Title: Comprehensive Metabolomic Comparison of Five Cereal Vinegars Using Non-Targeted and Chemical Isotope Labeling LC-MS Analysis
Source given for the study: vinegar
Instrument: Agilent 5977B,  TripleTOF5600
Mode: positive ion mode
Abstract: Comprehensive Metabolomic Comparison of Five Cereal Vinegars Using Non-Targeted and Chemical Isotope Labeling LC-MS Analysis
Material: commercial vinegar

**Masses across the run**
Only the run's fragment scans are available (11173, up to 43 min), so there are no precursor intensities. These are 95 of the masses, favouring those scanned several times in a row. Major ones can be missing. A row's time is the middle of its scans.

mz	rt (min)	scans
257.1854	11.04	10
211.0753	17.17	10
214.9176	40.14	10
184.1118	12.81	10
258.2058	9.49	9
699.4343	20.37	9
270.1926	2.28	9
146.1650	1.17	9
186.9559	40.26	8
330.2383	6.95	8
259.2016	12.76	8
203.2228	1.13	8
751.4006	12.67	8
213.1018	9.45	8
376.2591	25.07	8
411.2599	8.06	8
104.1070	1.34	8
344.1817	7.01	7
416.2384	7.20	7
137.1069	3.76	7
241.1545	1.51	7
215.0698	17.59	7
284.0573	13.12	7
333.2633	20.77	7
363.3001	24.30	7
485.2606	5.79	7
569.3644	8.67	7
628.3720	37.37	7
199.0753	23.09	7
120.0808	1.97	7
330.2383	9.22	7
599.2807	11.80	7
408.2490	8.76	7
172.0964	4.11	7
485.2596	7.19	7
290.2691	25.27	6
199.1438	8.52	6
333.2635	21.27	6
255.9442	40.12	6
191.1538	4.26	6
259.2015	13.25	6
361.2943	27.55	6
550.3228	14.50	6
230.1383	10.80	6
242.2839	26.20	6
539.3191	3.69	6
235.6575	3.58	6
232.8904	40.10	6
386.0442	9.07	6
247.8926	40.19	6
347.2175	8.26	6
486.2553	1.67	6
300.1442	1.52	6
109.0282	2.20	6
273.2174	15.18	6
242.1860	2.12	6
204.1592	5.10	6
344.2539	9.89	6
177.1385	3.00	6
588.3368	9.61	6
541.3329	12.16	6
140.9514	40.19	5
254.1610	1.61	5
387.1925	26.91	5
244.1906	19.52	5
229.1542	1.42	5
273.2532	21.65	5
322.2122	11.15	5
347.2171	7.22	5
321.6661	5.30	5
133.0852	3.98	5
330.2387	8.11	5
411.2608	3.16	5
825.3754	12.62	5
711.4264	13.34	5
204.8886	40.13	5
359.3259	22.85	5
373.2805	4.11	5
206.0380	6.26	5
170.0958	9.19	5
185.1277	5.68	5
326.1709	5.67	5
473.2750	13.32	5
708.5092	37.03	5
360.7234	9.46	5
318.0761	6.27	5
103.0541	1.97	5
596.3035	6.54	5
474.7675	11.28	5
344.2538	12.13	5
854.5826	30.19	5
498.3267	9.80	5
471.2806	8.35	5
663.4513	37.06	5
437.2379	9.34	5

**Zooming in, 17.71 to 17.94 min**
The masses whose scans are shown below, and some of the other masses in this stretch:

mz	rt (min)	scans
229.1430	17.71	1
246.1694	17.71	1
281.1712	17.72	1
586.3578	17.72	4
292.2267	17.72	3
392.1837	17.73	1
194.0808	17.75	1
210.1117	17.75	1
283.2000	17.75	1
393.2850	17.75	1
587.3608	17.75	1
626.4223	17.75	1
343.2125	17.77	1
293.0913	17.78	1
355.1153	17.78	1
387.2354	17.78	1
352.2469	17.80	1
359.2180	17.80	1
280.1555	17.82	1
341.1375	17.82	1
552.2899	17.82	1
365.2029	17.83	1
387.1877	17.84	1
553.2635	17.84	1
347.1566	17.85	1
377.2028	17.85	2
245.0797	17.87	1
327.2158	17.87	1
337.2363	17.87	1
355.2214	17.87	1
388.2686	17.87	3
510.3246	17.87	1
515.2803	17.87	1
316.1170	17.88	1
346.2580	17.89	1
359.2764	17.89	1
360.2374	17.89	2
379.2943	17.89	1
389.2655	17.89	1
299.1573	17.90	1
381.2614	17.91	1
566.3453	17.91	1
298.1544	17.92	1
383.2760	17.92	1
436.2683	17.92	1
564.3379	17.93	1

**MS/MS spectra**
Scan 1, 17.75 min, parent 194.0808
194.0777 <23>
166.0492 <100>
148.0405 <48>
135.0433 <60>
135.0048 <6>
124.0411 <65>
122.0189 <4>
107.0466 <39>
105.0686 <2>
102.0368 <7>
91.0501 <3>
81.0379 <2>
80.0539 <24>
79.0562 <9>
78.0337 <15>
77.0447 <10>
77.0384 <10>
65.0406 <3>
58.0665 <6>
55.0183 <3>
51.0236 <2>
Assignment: Ion formula probably C10H12NO3+. The call may need more than this one scan. Confidence 0.79.
Chance of each structure for C10H11NO3 [M+H]+:
- 4-(acetamidomethyl)benzoic acid, CC(=O)NCc1ccc(C(=O)O)cc1 11%
- not listed 89%
Assigned peaks:
- 77.0384: C6H5+
- 78.0337: C5H4N+
- 135.0433: C8H7O2+ loss of C2H5NO
- 148.0405: C8H6NO2+ loss of C2H6O
- 166.0492: C8H8NO3+ loss of C2H4

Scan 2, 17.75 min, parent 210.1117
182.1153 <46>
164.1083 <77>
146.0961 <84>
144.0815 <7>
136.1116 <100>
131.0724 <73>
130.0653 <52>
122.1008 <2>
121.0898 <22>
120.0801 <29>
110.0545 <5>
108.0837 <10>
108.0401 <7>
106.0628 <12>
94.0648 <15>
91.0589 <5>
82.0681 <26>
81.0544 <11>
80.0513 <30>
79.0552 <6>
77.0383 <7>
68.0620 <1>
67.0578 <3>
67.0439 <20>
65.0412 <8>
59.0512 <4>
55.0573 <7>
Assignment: Ion C11H16NO3+, likely [M+H]+ of C11H15NO3; structure open. Confidence 0.96. Likely class: Carboxylic acids and derivatives.
Assigned peaks:
- 77.0383: C6H5+
- 79.0552: C6H7+
- 94.0648: C6H8N+
- 120.0801: C8H10N+ loss of C3H6O3
- 121.0898: C8H11N+•
- 130.0653: C9H8N+
- 131.0724: C9H9N+•
- 136.1116: C9H14N+ loss of C2H2O3
- 144.0815: C10H10N+
- 146.0961: C10H12N+ loss of CH2O2 + H2O
- 164.1083: C10H14NO+ loss of CH2O2

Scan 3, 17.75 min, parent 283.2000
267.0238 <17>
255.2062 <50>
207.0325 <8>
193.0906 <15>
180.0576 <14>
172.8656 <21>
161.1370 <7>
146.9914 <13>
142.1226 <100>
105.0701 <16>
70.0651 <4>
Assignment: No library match. Tentative formulas, best first: C15H27N2O3+, score 0.19. Mass differences fit CO to 255.2062. Fragments with one fitting formula: 105.0701 C8H9+.

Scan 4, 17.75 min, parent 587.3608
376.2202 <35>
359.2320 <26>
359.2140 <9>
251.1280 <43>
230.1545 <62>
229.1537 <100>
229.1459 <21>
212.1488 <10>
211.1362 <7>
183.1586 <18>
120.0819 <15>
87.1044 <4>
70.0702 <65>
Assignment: Ion C31H48N5O6+, likely [M+H]+ of C31H47N5O6; structure open. Confidence 0.86. Likely class: Polypeptides. The selected precursor is its M+1 isotope peak.

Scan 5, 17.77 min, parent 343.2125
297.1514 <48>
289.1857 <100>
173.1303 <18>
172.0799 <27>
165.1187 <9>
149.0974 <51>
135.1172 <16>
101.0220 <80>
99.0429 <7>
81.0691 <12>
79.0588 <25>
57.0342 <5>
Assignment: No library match. Formula: undetermined. Fragments with one fitting formula: 149.0974 C10H13O+, 135.1172 C10H15+, 57.0342 C3H5O+.

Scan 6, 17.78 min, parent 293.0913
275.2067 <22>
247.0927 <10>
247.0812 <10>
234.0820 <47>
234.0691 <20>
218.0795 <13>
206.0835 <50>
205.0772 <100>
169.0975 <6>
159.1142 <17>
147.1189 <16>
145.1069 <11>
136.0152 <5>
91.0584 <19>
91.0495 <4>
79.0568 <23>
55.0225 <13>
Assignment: Ion formula probably C17H13N2O3+.

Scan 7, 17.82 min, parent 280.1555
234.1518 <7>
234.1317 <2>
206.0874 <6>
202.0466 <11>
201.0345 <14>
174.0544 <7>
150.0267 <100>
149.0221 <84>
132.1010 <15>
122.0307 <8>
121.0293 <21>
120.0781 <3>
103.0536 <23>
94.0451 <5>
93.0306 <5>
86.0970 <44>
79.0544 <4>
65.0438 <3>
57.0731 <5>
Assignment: Ion formula probably C15H22NO4+.

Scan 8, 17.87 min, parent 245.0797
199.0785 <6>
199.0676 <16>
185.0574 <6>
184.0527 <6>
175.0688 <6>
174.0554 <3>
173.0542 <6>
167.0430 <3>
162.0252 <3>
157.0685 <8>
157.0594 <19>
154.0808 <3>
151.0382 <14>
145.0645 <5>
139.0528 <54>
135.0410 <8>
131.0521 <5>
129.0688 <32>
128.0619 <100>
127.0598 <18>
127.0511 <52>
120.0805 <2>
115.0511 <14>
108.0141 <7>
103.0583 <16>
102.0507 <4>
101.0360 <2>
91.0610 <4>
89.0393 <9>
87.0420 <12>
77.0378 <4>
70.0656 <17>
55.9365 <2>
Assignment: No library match. Formula: undetermined. Fragments with one fitting formula: 89.0393 C7H5+, 70.0656 C4H8N+.

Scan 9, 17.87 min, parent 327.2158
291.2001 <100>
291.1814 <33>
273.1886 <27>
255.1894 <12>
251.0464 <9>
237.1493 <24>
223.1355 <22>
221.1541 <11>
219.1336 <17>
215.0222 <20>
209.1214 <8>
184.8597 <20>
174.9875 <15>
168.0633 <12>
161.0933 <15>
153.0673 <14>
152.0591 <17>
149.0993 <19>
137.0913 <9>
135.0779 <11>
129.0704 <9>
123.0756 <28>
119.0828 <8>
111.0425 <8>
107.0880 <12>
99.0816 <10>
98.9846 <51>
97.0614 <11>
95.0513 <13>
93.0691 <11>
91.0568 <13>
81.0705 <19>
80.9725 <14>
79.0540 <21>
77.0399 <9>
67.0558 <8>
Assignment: Ion formula probably C18H31O5+. Much of the strong signal is not assigned to this ion.

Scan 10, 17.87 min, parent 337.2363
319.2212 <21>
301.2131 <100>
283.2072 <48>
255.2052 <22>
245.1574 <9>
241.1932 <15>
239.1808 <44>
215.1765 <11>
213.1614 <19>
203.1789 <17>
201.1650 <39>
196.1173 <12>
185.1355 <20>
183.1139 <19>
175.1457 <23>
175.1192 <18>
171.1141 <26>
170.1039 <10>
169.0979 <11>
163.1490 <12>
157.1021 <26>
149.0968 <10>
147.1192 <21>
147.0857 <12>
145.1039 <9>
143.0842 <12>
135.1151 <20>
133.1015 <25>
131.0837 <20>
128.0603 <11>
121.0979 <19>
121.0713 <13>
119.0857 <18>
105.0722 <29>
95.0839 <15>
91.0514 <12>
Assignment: Ion formula C20H33O4+; adduct and structure open.

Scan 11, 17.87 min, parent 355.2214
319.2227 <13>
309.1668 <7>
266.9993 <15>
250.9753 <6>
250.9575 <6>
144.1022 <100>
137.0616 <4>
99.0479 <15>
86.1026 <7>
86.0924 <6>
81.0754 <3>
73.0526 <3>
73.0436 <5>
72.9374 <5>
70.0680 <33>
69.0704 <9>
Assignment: Ion formula probably C18H31N2O5+. Confidence 0.86.
Assigned peaks:
- 69.0704: C5H9+
- 144.1022: C7H14NO2+

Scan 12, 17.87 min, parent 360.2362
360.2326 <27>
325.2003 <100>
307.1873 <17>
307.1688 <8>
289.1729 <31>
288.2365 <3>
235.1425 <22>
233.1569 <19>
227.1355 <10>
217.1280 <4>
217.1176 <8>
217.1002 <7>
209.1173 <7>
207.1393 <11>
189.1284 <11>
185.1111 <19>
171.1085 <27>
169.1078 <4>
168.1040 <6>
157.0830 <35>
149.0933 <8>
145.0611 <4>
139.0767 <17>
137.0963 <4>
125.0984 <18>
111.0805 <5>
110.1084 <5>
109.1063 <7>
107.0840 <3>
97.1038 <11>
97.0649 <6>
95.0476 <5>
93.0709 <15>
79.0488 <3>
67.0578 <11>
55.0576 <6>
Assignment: Ion formula probably C18H34NO6+. The call may need more than this one scan. Much of the strong signal is not assigned to this ion.

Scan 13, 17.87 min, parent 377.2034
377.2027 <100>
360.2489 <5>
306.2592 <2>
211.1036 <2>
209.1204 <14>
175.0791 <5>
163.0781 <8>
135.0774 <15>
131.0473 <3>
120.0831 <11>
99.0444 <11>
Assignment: Ion formula probably C18H30N2NaO5+. Another ion of the same compound would help confirm this. Confidence 0.84.
Assigned peaks:
- 99.0444: C5H7O2+
- 131.0473: C7H8NaO+
- 209.1204: C15H15N+•
- 377.2027: precursor

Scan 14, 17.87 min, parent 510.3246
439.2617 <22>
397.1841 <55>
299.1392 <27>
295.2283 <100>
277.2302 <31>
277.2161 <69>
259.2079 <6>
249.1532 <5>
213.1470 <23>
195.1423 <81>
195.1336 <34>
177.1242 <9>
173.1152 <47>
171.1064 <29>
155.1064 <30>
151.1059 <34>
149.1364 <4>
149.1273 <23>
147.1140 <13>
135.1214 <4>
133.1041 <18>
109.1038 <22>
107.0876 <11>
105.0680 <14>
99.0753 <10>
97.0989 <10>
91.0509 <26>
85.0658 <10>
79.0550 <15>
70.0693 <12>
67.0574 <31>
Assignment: Ion formula probably C24H48NO10+. Much of the strong signal is not assigned to this ion.

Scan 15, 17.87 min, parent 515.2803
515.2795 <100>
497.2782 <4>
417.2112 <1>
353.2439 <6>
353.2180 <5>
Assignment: Ion formula probably C24H44NaO10+. Another ion of the same compound would help confirm this. Confidence 0.84.
Assigned peaks:
- 353.2180: C16H33O8+
- 515.2795: precursor

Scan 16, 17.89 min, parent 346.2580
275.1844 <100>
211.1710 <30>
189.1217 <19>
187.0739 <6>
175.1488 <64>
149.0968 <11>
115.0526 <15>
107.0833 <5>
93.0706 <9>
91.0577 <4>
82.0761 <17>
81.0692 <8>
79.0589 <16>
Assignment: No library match. Tentative formulas, best first: C18H36NO5+, score 0.72. Assuming C18H36NO5+: fragment formulas: 275.1844 C14H27O5+, 211.1710 C13H23O2+, 175.1488 C13H19+, 149.0968 C10H13O+, 93.0706 C7H9+, 81.0692 C6H9+.

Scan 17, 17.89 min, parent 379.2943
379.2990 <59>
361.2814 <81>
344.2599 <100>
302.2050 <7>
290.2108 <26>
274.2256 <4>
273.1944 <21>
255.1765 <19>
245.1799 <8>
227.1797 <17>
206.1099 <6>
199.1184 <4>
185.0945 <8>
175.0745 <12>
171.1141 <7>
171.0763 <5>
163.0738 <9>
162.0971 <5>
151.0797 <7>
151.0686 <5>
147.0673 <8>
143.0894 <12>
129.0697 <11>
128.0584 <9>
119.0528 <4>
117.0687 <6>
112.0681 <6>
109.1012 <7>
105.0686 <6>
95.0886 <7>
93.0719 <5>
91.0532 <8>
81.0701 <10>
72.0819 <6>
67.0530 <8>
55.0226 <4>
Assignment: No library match. Formula: undetermined. Mass differences fit H2O + NH3 to 344.2599. Fragments with one fitting formula: 171.0763 C7H11N2O3+, 129.0697 C10H9+, 109.1012 C8H13+, 81.0701 C6H9+, 72.0819 C4H10N+.

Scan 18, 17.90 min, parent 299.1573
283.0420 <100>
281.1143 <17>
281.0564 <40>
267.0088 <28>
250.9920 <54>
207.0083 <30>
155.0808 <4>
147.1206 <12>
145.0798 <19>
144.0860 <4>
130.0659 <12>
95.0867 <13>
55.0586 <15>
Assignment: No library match. Formula: undetermined. Fragments with one fitting formula: 130.0659 C9H8N+, 95.0867 C7H11+.

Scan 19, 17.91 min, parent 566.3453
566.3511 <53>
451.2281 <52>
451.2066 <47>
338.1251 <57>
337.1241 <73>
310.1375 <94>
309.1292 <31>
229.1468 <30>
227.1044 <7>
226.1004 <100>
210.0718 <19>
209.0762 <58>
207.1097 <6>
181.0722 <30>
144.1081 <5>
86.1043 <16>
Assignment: Ion C28H46N5O7+, likely [M+H]+ of C28H45N5O7; structure open. The selected precursor is its M+2 isotope peak. Confidence 0.70.

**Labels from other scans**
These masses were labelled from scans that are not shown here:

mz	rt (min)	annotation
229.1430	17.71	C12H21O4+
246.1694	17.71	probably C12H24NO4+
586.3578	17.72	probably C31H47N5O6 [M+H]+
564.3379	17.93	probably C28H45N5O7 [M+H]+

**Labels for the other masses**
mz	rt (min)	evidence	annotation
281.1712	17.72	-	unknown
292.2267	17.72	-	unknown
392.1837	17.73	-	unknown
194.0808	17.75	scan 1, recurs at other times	tentatively C10H12NO3+ (perhaps background, or a peak's tail)
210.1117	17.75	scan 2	probably C11H15NO3 [M+H]+
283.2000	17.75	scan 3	unknown
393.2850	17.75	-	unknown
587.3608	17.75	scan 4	perhaps an isotope peak of C31H48N5O6+
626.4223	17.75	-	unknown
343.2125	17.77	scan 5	unknown
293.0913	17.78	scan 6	tentatively C17H13N2O3+
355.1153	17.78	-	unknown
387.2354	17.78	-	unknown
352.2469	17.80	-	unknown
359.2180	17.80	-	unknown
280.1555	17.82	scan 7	tentatively C15H22NO4+
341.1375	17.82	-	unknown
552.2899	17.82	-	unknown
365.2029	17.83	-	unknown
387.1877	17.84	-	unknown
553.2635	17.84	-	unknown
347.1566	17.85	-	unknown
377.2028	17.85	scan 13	tentatively C18H30N2NaO5+
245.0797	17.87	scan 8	unknown
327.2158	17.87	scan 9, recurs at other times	tentatively C18H31O5+ (the spectrum may be mixed) (perhaps background, or a peak's tail)
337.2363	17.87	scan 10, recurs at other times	probably C20H33O4+ (perhaps background, or a peak's tail)
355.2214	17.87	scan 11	tentatively C18H31N2O5+
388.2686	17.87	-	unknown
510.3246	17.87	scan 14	tentatively C24H48NO10+ (the spectrum may be mixed)
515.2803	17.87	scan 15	tentatively C24H44NaO10+
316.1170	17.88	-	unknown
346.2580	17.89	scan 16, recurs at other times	unknown (perhaps background, or a peak's tail)
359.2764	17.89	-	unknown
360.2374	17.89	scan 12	tentatively C18H34NO6+ (the spectrum may be mixed)
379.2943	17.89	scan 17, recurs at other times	unknown (perhaps background, or a peak's tail)
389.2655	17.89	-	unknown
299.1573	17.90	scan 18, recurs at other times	unknown (perhaps background, or a peak's tail)
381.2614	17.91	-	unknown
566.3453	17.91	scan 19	perhaps an isotope peak of C28H46N5O7+
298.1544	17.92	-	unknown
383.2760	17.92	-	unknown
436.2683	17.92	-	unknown